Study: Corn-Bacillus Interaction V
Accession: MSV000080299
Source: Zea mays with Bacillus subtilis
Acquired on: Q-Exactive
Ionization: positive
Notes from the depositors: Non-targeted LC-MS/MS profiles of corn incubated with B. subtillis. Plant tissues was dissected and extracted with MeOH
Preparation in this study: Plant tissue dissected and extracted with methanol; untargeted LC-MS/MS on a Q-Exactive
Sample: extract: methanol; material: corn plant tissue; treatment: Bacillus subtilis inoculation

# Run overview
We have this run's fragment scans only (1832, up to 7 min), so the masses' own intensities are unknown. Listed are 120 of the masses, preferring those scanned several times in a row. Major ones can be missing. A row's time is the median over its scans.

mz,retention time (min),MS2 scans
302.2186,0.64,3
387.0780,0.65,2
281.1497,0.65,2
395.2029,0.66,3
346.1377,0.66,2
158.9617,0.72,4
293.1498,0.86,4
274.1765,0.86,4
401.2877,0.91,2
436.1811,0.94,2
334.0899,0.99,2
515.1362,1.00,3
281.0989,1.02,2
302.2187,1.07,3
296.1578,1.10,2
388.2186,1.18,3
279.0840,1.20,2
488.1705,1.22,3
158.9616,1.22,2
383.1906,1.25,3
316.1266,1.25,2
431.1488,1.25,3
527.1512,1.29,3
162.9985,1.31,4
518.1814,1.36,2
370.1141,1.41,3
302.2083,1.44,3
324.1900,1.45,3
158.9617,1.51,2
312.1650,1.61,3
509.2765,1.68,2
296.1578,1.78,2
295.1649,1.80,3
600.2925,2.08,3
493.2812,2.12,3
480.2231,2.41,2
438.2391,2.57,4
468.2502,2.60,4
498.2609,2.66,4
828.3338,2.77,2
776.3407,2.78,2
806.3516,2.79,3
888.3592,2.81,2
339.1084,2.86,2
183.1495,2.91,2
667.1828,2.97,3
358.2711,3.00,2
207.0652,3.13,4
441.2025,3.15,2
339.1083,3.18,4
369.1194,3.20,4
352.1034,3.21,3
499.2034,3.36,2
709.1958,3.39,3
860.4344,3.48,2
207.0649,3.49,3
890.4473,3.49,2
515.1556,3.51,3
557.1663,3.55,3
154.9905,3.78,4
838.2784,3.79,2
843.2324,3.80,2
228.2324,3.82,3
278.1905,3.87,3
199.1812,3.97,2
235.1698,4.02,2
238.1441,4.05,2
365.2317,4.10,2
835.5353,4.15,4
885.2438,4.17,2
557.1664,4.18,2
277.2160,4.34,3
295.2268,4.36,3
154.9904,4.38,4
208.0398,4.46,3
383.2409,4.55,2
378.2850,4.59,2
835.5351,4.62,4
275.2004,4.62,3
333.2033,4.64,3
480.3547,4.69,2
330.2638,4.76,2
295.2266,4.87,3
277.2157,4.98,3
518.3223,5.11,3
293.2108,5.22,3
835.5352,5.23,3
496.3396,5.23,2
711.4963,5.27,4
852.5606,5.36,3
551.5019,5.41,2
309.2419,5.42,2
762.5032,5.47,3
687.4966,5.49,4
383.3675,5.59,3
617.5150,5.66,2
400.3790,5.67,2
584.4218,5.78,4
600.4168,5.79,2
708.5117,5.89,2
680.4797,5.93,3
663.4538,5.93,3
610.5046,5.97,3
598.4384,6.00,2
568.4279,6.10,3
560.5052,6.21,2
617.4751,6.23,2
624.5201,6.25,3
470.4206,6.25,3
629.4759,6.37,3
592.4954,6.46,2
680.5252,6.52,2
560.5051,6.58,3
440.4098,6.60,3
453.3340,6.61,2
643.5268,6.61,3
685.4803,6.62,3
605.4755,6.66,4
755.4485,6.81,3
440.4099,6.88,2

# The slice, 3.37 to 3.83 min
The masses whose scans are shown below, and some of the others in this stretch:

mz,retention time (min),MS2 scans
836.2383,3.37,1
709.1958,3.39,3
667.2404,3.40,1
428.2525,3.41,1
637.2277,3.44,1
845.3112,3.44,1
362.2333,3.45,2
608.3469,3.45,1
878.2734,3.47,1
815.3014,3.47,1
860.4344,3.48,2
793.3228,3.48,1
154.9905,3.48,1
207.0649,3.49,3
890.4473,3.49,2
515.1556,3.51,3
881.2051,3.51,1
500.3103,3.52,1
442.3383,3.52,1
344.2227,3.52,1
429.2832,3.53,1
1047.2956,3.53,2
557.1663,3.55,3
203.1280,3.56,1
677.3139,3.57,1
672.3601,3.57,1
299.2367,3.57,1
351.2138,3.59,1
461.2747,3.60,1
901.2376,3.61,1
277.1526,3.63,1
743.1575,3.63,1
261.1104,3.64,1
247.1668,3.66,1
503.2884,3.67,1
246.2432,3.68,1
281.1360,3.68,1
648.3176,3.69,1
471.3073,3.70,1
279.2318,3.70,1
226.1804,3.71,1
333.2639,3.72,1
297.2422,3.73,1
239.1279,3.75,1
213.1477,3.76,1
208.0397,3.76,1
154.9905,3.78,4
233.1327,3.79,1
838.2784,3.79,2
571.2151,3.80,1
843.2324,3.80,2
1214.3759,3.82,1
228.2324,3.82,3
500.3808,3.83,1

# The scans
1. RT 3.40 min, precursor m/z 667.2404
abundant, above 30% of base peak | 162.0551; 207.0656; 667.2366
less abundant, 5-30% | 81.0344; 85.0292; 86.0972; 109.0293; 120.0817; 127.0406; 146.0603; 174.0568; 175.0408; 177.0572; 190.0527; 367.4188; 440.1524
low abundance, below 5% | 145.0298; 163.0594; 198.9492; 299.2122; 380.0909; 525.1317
Fragments with one fitting formula: 120.0817 C8H10N+, 109.0293 C6H5O2+, 86.0972 C5H12N+, 85.0292 C4H5O2+, 81.0344 C5H5O+.

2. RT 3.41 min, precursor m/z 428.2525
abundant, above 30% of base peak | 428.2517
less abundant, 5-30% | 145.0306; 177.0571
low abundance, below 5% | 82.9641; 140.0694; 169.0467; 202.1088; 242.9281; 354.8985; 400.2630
Likely formula C22H35N3O4 ([M+Na]+, ion C22H35N3NaO4+). Class: Polypeptides. This ion alone may not settle the call.
Peaks:
  m/z 428.2517 precursor
  m/z 202.1088 C9H16NO4+
  m/z 177.0571 C13H7N+•
  m/z 169.0467 C6H10NaO4+
  m/z 140.0694 C5H11NNaO2+

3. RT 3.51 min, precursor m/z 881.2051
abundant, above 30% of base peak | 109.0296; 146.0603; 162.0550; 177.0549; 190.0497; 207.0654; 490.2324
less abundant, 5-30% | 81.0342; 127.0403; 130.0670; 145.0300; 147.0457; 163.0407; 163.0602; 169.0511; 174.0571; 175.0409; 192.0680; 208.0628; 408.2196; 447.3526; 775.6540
Fragments with one fitting formula: 109.0296 C6H5O2+, 81.0342 C5H5O+.

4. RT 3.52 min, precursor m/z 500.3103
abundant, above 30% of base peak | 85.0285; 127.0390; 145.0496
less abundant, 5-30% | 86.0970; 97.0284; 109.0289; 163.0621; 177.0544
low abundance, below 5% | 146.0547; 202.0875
Likely formula C22H42O11 ([M+NH4]+, ion C22H46NO11+).
Ranked candidates for C22H42O11 [M+NH4]+:
  decyl beta-maltopyranoside, CCCCCCCCCCOC1OC(CO)C(OC2OC(CO)C(O)C(O)C2O)C(O)C1O 9%
  CCCCCCCCCCOC1OC(CO)C(O)C(O)C1OC1OC(CO)C(O)C(O)C1O 7%
  not listed 84%
Peaks:
  m/z 202.0875 C12H12NO2+
  m/z 177.0544 C10H9O3+
  m/z 163.0621 C9H9NO2+•
  m/z 145.0496 C6H9O4+
  m/z 127.0390 C6H7O3+
  m/z 109.0289 C6H5O2+
  m/z 97.0284 C5H5O2+
  m/z 85.0285 C4H5O2+

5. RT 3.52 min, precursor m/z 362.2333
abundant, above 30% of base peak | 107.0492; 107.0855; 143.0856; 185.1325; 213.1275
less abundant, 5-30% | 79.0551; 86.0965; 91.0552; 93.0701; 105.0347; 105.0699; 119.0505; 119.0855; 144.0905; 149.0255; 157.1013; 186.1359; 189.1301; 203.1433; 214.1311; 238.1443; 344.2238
The ion is C21H32NO4+.
Peaks:
  m/z 344.2238 C21H30NO3+ loss of H2O
  m/z 238.1443 C13H20NO3+
  m/z 213.1275 C15H17O+
  m/z 203.1433 C14H19O+
  m/z 185.1325 C14H17+
  m/z 157.1013 C12H13+
  m/z 143.0856 C11H11+
  m/z 119.0855 C9H11+
  m/z 107.0855 C8H11+
  m/z 107.0492 C7H7O+
  m/z 105.0699 C8H9+
  m/z 93.0701 C7H9+
  m/z 91.0552 C7H7+
  m/z 86.0965 C5H12N+
  m/z 79.0551 C6H7+

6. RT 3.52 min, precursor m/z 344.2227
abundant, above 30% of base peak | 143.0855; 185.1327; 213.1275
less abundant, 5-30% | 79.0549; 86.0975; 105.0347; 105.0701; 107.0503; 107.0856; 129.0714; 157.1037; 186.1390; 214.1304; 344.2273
The ion is C21H30NO3+.
Peaks:
  m/z 213.1275 C15H17O+
  m/z 185.1327 C14H17+
  m/z 143.0855 C11H11+
  m/z 107.0856 C8H11+
  m/z 107.0503 C7H7O+
  m/z 105.0701 C8H9+
  m/z 105.0347 C7H5O+
  m/z 86.0975 C5H12N+
  m/z 79.0549 C6H7+

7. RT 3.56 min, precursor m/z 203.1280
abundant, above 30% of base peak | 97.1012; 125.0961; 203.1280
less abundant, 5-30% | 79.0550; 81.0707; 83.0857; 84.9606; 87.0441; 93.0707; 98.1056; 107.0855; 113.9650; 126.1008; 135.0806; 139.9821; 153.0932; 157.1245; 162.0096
Tentatively COC(=O)CCCCCCCC(=O)O (C10H18O4, [M+H]+).
Ranked candidates for C10H18O4 [M+H]+:
  COC(=O)CCCCCCCC(=O)O 63%
  Sebacic acid, O=C(O)CCCCCCCCC(=O)O 9%
  not listed 28%
Peaks:
  m/z 203.1280 precursor
  m/z 135.0806 C9H11O+
  m/z 125.0961 C8H13O+ loss of C2H6O3
  m/z 107.0855 C8H11+
  m/z 97.1012 C7H13+
  m/z 93.0707 C7H9+
  m/z 87.0441 C4H7O2+
  m/z 83.0857 C6H11+
  m/z 81.0707 C6H9+
  m/z 79.0550 C6H7+

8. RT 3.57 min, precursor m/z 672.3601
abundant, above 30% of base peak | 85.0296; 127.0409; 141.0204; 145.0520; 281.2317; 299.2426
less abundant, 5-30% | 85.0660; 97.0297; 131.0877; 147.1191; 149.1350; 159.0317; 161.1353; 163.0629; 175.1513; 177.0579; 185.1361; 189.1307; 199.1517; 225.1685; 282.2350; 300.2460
Tentative composition C33H54NO13+. This ion alone may not settle the call.

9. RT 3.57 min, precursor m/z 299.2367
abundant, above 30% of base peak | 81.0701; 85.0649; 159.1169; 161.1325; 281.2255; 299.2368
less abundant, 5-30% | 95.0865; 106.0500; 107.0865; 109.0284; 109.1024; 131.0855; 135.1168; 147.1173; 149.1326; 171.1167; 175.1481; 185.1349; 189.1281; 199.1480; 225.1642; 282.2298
[M+H-H2O]+ of pregnenolone (C21H32O2); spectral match. CC(=O)C1CCC2C3CC=C4CC(O)CCC4(C)C3CCC12C.
Peaks:
  m/z 299.2368 precursor
  m/z 281.2255 C21H29+ loss of H2O
  m/z 225.1642 C17H21+ loss of C4H10O
  m/z 199.1480 C15H19+
  m/z 189.1281 C13H17O+
  m/z 175.1481 C13H19+
  m/z 171.1167 C13H15+
  m/z 161.1325 C12H17+
  m/z 159.1169 C12H15+
  m/z 149.1326 C11H17+
  m/z 147.1173 C11H15+
  m/z 135.1168 C10H15+
  m/z 131.0855 C10H11+
  m/z 107.0865 C8H11+
  m/z 95.0865 C7H11+
  m/z 85.0649 C5H9O+
  m/z 81.0701 C6H9+

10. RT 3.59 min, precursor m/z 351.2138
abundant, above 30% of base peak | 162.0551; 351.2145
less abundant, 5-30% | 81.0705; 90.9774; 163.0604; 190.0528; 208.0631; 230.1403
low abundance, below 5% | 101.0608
Tentative composition C18H32NaO5+. This ion alone may not settle the call. Some main peaks are unassigned, so the spectrum may be mixed.

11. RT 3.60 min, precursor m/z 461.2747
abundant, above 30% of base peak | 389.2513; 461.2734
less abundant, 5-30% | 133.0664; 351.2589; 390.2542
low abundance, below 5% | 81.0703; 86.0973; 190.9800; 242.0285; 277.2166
Likely formula C21H42O9 ([M+Na]+, ion C21H42NaO9+). This scan alone may not settle the call.
Ranked candidates for C21H42O9 [M+Na]+:
  CCCCCCOCCOCCOCCOCCOCCOCCOCCC(=O)O 31%
  CC(O)COC(C)COC(C)COC(C)COC(C)COC(C)COCCC(=O)O 14%
  not listed 55%
Peaks:
  m/z 461.2734 precursor
  m/z 277.2166 C18H29O2+
  m/z 81.0703 C6H9+

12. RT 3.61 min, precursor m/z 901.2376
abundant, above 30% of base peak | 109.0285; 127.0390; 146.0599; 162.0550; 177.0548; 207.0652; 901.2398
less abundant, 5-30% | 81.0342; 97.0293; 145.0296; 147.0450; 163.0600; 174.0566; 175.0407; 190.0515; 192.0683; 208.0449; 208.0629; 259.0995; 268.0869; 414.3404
Tentative composition C40H46NaO22+. This ion alone may not settle the call.
Peaks:
  m/z 901.2398 precursor
  m/z 207.0652 C11H11O4+
  m/z 177.0548 C10H9O3+
  m/z 147.0450 C9H7O2+
  m/z 145.0296 C9H5O2+
  m/z 127.0390 C6H7O3+
  m/z 109.0285 C6H5O2+
  m/z 97.0293 C5H5O2+
  m/z 81.0342 C5H5O+

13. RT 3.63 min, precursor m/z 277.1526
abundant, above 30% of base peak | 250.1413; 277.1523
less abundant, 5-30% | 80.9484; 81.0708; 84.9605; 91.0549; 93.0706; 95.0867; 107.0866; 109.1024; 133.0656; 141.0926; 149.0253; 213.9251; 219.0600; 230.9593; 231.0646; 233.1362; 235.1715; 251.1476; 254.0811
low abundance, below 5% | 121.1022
Mass differences fit HCN to 250.1413. Fragments with one fitting formula: 121.1022 C9H13+, 109.1024 C8H13+, 107.0866 C8H11+, 95.0867 C7H11+, 93.0706 C7H9+, 91.0549 C7H7+, 81.0708 C6H9+.

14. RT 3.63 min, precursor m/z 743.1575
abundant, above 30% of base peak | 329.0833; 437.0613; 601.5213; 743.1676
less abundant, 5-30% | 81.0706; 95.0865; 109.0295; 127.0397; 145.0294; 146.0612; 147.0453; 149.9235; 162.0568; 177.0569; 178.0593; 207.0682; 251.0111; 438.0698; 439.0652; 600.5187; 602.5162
Fragments with one fitting formula: 127.0397 C6H7O3+, 109.0295 C6H5O2+, 95.0865 C7H11+, 81.0706 C6H9+.

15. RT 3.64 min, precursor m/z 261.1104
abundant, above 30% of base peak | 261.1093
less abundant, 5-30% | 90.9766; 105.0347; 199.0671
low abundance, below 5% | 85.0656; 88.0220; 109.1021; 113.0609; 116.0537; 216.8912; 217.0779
Tentative composition C13H18NaO4+. This ion alone may not settle the call.

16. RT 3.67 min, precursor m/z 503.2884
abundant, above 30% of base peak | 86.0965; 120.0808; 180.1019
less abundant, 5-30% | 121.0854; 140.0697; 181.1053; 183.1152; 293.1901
Fragments with one fitting formula: 120.0808 C8H10N+, 86.0965 C5H12N+. Possible markers: 120.0808 (phenylalanine immonium), 86.0965 (leucine or isoleucine immonium).

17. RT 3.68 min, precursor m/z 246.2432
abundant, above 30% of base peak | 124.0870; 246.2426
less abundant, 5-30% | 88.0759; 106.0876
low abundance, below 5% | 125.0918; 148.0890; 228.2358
The ion is C14H32NO2+.

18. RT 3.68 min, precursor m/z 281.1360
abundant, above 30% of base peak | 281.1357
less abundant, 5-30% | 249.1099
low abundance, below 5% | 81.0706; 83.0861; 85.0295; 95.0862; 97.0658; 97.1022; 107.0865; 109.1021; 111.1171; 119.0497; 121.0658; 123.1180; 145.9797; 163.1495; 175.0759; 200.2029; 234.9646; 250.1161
Likely formula C13H22O5 ([M+Na]+, ion C13H22NaO5+).
Peaks:
  m/z 281.1357 precursor
  m/z 249.1099 C12H18NaO4+ loss of CH4O
  m/z 175.0759 C11H11O2+
  m/z 123.1180 C9H15+
  m/z 121.0658 C8H9O+
  m/z 119.0497 C8H7O+
  m/z 111.1171 C8H15+
  m/z 109.1021 C8H13+
  m/z 107.0865 C8H11+
  m/z 97.1022 C7H13+
  m/z 97.0658 C6H9O+
  m/z 95.0862 C7H11+
  m/z 85.0295 C4H5O2+
  m/z 83.0861 C6H11+
  m/z 81.0706 C6H9+

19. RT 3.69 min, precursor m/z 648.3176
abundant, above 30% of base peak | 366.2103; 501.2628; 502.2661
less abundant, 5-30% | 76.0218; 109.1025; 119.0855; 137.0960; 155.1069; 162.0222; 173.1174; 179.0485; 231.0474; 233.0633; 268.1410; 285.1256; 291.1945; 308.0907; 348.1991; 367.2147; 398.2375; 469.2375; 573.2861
Fragments with one fitting formula: 119.0855 C9H11+.

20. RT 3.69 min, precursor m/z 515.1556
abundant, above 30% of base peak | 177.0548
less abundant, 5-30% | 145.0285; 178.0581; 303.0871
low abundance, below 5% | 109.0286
Likely formula C26H26O11 ([M+H]+, ion C26H27O11+). Class: Cinnamic acids and derivatives.
Ranked candidates for C26H28O12 [M+H-H2O]+:
  COc1cc(C=CC(=O)OC2C(O)C(O)C(O)C(OC(=O)C=Cc3ccc(O)c(OC)c3)C2O)ccc1O 9%
  COc1cc(C=CC(=O)OC2C(O)C(O)C(OC(=O)C=Cc3ccc(O)c(OC)c3)C(O)C2O)ccc1O 6%
  not listed 85%
Peaks:
  m/z 303.0871 C16H15O6+
  m/z 177.0548 C10H9O3+
  m/z 145.0285 C9H5O2+
  m/z 109.0286 C6H5O2+

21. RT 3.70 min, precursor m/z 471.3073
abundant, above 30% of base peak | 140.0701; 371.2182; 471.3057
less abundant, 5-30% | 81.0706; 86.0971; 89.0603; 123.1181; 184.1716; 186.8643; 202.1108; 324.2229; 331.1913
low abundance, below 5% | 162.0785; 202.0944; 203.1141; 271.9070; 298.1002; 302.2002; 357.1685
Tentative composition C24H43N2O7+. This scan alone may not settle the call.
Peaks:
  m/z 471.3057 precursor
  m/z 371.2182 C18H31N2O6+
  m/z 202.1108 C12H14N2O+•
  m/z 140.0701 C7H10NO2+
  m/z 86.0971 C5H12N+
  m/z 81.0706 C6H9+

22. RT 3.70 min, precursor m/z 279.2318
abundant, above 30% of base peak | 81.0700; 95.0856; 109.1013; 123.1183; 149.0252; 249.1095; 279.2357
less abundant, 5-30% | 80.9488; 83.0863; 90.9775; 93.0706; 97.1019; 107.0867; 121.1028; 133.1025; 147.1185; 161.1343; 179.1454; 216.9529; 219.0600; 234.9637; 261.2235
Tentative formulas, best first: C18H31O2+, score 0.85. If C18H31O2+: peaks explained: 109.1013 C8H13+, 107.0867 C8H11+, 97.1019 C7H13+, 95.0856 C7H11+, 93.0706 C7H9+, 83.0863 C6H11+, 81.0700 C6H9+.

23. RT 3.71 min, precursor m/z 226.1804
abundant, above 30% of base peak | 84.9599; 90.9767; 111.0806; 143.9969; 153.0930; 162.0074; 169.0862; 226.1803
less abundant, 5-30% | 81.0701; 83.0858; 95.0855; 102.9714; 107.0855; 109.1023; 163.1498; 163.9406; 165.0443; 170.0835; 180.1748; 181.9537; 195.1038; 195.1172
The ion is C13H24NO2+. This scan alone may not settle the call. Some main peaks are unassigned, so the spectrum may be mixed.

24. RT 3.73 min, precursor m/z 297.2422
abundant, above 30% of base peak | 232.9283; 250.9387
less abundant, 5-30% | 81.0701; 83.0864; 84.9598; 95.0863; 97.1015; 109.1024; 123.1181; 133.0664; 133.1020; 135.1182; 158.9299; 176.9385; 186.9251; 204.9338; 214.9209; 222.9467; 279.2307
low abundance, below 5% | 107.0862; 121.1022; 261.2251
Reads as inorganic or metal-containing ion.

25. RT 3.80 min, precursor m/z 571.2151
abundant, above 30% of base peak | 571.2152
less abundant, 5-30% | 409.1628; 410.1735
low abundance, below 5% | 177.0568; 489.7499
Likely formula C28H36O11 ([M+Na]+, ion C28H36NaO11+).
Peaks:
  m/z 571.2152 precursor
  m/z 409.1628 C22H26NaO6+

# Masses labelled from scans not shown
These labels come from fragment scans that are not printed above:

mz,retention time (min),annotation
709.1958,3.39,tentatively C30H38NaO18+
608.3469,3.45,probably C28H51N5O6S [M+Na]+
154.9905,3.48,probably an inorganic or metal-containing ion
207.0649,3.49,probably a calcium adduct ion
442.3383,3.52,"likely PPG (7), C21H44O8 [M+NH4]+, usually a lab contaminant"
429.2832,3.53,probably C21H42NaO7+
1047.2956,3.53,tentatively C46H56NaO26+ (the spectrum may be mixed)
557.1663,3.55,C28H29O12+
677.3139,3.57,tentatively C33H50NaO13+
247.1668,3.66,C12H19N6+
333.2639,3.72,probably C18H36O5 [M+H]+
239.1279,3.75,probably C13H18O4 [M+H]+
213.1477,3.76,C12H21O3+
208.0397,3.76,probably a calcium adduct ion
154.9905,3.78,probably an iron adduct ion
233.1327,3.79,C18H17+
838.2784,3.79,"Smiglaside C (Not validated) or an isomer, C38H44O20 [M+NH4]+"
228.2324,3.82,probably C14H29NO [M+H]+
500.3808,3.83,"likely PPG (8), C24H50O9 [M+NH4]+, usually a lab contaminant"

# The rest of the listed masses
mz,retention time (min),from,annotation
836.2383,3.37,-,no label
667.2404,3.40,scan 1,no label
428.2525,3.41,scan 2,probably C22H35N3O4 [M+Na]+
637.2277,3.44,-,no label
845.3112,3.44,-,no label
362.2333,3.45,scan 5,C21H32NO4+
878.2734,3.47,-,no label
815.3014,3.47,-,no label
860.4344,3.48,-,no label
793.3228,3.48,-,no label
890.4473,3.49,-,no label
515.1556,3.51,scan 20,probably C26H26O11 [M+H]+
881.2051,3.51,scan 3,no label
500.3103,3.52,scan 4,probably C22H42O11 [M+NH4]+
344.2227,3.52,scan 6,C21H30NO3+
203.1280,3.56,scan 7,"tentatively COC(=O)CCCCCCCC(=O)O, C10H18O4 [M+H]+"
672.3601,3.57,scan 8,tentatively C33H54NO13+
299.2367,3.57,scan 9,"putatively pregnenolone, C21H32O2 [M+H-H2O]+"
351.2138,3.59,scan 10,tentatively C18H32NaO5+ (the spectrum may be mixed)
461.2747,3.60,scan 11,probably C21H42O9 [M+Na]+
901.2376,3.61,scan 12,tentatively C40H46NaO22+
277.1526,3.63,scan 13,no label
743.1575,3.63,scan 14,no label
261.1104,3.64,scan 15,tentatively C13H18NaO4+
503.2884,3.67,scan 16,no label
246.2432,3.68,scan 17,probably C14H32NO2+
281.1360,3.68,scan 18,probably C13H22O5 [M+Na]+
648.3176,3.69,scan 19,no label
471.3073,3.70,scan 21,tentatively C24H43N2O7+
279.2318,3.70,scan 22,no label
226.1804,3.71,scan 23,probably C13H24NO2+ (the spectrum may be mixed)
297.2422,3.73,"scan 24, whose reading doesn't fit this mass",no label
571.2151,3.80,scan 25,probably C28H36O11 [M+Na]+
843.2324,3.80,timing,probably [M+Na]+ of the molecule that gives 838.2784 (Smiglaside C (Not validated) or an isomer)
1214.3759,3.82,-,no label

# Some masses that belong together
- At 3.79 min, 2 masses probably come from one molecule, Smiglaside C (Not validated) or an isomer (C38H44O20): 838.2784 [M+NH4]+ and 843.2324 [M+Na]+.